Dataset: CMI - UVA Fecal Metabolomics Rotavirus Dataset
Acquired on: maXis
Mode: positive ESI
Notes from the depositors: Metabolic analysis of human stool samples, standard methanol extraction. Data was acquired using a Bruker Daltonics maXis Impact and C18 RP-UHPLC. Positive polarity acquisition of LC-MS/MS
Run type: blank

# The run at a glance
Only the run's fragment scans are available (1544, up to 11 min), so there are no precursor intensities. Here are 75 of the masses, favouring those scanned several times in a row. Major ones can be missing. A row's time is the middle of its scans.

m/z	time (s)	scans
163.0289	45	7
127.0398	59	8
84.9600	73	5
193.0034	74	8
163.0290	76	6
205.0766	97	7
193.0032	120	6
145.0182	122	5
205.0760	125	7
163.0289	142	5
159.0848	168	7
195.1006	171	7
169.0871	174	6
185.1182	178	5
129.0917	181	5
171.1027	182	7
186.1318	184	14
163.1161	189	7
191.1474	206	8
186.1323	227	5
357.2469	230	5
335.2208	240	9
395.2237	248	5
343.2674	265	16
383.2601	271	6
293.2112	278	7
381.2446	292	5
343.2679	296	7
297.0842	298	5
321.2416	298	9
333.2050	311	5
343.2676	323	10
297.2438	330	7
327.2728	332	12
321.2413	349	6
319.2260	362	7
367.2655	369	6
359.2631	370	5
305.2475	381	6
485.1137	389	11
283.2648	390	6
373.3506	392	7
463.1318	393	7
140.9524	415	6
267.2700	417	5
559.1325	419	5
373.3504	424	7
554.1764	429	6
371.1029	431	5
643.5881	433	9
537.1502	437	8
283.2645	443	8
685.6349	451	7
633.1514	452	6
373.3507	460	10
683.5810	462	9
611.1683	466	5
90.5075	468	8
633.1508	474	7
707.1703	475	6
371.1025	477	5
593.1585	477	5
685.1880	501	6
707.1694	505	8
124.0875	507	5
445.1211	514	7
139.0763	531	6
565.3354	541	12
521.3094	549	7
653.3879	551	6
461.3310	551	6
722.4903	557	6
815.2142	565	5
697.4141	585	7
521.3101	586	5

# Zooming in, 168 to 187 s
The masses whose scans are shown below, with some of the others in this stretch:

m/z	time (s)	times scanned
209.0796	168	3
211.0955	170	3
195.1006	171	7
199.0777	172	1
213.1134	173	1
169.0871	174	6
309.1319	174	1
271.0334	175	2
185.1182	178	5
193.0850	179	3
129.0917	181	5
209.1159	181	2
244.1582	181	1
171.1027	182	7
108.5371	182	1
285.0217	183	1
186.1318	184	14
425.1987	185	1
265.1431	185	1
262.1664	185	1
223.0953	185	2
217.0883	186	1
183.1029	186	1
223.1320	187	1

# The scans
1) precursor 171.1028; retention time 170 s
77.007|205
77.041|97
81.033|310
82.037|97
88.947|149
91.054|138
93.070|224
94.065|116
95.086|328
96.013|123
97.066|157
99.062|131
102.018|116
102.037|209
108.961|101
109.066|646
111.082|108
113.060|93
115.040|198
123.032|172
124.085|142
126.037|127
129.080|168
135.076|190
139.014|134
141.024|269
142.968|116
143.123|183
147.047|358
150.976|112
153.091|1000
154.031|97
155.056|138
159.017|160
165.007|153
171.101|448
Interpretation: Mass differences fit H2O to 153.091, C4H8 to 115.040, C2H4O2 to 111.082. Fragment formulas: 153.091 C9H13O2+, 109.066 C7H9O+. Tentative composition C9H15O3+.

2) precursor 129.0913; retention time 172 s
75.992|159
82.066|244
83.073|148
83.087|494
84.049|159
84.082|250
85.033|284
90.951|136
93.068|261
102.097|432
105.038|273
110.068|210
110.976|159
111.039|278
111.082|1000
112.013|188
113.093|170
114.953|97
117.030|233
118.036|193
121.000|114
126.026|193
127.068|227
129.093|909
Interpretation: Mass differences fit H2O to 111.082, CH2O2 to 83.087. By mass alone: 84.082 C5H10N+, 83.087 C6H11+, 82.066 C5H8N+. Possible markers: 84.082 (lysine or pipecolate immonium). Formula: undetermined. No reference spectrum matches.

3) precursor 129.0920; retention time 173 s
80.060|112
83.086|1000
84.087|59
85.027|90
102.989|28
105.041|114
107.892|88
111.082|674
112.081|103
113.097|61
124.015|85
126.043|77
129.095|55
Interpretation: Mass differences fit H2O to 111.082, CH2O2 to 83.086. Composition C7H13O2+; not identified further. A better scan would help confirm this.

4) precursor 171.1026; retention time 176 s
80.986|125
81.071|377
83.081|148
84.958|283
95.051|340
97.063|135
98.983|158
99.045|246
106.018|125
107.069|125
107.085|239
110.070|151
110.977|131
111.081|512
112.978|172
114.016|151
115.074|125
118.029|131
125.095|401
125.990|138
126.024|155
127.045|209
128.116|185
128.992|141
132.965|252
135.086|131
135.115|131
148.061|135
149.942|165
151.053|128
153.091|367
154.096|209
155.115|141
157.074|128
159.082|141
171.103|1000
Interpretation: Mass differences fit H2O to 153.091, C2H4O2 to 111.081, CH2O2 + H2O to 107.085. Fragment formulas: 153.091 C9H13O2+, 111.081 C7H11O+, 99.045 C5H7O2+, 81.071 C6H9+. Ion C9H15O3+, likely [M+H]+ of C9H14O3; structure open. Some main peaks are unassigned, so the spectrum may be mixed.

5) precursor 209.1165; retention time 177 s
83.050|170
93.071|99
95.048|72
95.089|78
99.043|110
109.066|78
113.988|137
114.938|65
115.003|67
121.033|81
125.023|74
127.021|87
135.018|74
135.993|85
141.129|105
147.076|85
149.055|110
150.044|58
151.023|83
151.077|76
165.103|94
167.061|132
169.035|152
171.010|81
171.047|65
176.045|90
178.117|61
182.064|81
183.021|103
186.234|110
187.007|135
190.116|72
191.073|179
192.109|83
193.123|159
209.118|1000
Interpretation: Tentative composition C12H17O3+. The call may need more than this one scan.

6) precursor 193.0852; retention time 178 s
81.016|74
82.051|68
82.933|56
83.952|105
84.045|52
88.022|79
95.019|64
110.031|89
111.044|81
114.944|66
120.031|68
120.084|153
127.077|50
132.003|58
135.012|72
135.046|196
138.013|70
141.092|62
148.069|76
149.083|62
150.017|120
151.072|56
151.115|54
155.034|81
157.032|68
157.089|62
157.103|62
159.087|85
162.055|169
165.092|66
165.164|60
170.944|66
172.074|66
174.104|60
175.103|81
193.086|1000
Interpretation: Appears at about the same time as scan 4, and the two masses fit one molecule, C9H14O3, as [M+H]+ there and [M+Na]+ here. From this scan alone: By mass alone: 141.092 C8H13O2+, 127.077 C7H11O2+, 84.045 C4H6NO+. Possible markers: 84.045 (glutamate or glutamine fragment). Formula: undetermined. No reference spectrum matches.

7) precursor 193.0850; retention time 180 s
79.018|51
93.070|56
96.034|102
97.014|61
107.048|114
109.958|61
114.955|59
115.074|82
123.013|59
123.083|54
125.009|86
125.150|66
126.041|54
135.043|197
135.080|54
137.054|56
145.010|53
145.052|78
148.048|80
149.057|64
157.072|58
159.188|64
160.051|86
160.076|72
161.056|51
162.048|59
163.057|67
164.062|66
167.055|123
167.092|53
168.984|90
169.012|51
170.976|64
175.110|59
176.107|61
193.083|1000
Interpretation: Comes out with scan 4, and together they fit one molecule, C9H14O3, as [M+H]+ there and [M+Na]+ here. The ion is then C9H14NaO3+.

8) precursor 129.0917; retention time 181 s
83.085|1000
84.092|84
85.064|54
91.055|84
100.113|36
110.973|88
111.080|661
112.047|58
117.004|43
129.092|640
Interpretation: Fragment formulas: 111.080 C7H11O+, 85.064 C5H9O+, 83.085 C6H11+. Ion C7H13O2+, likely [M+H]+ of C7H12O2; structure open. Class: Lactones.
Possible structures for C7H12O2 [M+H]+ (probability): 5-propyloxolan-2-one, CCCC1CCC(=O)O1 0.16 | CC1CCC(=O)OC1C 0.06 | 3-Methyl-2-hexenoic acid, CCCC(C)=CC(=O)O 0.03 | none of these 0.75

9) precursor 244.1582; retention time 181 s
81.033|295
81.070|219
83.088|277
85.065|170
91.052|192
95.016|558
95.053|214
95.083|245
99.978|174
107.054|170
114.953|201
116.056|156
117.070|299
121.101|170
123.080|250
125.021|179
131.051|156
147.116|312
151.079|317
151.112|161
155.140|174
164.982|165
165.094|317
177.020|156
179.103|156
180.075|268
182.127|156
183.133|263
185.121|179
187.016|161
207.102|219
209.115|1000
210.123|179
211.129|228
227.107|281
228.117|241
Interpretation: By mass alone: 121.101 C9H13+, 81.070 C6H9+. Formula: undetermined. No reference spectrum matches.

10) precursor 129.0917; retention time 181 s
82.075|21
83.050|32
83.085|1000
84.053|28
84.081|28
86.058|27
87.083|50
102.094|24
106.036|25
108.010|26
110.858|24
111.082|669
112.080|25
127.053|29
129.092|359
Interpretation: Mass differences fit H2O to 111.082, CH2O2 to 83.085. Ion C7H13O2+, likely [M+H]+ of C7H12O2; structure open. Class: Lactones. A better scan would help confirm this.
Possible structures for C7H12O2 [M+H]+ (probability): 5-propyloxolan-2-one, CCCC1CCC(=O)O1 0.15 | CC1CCC(=O)OC1C 0.05 | 3-Methyl-2-hexenoic acid, CCCC(C)=CC(=O)O 0.03 | none of these 0.77

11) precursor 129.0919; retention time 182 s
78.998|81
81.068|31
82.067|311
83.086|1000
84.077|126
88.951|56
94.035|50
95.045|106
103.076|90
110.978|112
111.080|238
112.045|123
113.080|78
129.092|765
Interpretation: Mass differences fit H2O to 111.080, CH2O2 to 83.086. Fragment formulas: 111.080 C7H11O+, 103.076 C5H11O2+, 83.086 C6H11+. Ion C7H13O2+, likely [M+H]+ of C7H12O2; structure open.
Possible structures for C7H12O2 [M+H]+ (probability): 3-Hexenyl formate, CCC=CCCOC=O 0.17 | Cyclohexanecarboxylic acid, O=C(O)C1CCCCC1 0.06 | 3,4-dimethyloxan-2-one, CC1CCOC(=O)C1C 0.05 | none of these 0.72

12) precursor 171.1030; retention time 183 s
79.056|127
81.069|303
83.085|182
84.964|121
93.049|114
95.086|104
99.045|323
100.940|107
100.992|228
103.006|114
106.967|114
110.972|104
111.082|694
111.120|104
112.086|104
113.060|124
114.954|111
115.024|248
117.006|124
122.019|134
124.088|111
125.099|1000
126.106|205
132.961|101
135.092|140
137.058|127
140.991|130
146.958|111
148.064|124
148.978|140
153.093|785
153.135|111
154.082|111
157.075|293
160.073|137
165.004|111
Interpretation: Mass differences fit H2O to 153.093, C2H4O2 to 111.082. By mass alone: 99.045 C5H7O2+, 95.086 C7H11+. Formula: undetermined. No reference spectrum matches.

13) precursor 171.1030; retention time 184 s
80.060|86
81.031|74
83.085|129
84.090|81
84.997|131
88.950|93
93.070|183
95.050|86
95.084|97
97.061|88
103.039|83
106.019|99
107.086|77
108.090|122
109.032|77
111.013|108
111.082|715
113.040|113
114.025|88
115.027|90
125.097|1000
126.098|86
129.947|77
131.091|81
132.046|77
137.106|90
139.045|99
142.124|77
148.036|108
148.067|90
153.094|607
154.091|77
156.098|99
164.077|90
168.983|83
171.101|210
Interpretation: Mass differences fit CH2O2 to 125.097, C2H4O2 to 111.082. Fragment formulas: 125.097 C8H13O+, 107.086 C8H11+, 103.039 C4H7O3+, 95.050 C6H7O+, 93.070 C7H9+, 83.085 C6H11+. Tentative composition C9H15O3+.

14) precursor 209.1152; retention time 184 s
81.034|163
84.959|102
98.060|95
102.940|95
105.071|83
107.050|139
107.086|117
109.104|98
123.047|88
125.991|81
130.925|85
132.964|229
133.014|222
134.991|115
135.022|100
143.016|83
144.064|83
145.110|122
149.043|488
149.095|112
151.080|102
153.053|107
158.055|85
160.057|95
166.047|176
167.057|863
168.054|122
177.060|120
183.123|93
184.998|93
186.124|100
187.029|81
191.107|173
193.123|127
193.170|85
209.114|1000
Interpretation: Mass differences fit C4H8 to 153.053, C2H4O2 to 149.095. Formula: undetermined. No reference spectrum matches.

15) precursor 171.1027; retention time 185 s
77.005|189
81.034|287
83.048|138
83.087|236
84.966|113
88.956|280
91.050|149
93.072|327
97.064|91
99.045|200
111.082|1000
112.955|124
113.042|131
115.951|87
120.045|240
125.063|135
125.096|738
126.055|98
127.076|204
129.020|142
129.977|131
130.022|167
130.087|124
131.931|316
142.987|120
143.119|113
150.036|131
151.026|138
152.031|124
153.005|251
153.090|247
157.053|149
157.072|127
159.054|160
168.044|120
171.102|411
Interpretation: Mass differences fit CH2O2 to 125.096, C2H4O2 to 111.082. Assigned product ions: 125.096 C8H13O+, 111.082 C7H11O+, 81.034 C5H5O+. Ion C9H15O3+, likely [M+H]+ of C9H14O3; structure open.

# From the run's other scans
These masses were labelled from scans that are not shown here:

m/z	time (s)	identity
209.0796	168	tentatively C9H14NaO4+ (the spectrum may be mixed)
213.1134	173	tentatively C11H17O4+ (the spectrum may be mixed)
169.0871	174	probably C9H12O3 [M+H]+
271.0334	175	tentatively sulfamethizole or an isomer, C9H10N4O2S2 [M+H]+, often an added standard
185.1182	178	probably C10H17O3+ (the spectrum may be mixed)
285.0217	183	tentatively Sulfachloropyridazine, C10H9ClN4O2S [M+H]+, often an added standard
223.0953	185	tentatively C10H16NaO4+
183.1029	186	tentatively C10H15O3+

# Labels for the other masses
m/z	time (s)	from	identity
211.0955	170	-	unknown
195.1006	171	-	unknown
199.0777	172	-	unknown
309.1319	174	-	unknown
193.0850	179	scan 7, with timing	probably [M+Na]+ of the molecule that gives 171.1027 (C9H14O3)
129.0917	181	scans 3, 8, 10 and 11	probably C7H12O2 [M+H]+
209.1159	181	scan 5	tentatively C12H17O3+
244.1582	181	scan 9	unknown
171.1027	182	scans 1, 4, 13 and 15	probably C9H14O3 [M+H]+ (the spectrum may be mixed)
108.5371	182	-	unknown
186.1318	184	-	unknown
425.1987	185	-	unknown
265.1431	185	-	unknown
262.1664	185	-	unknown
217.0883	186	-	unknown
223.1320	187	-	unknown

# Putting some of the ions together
- At 182 s, 2 masses probably come from one molecule, C9H14O3: 171.1027 [M+H]+ and 193.0850 [M+Na]+.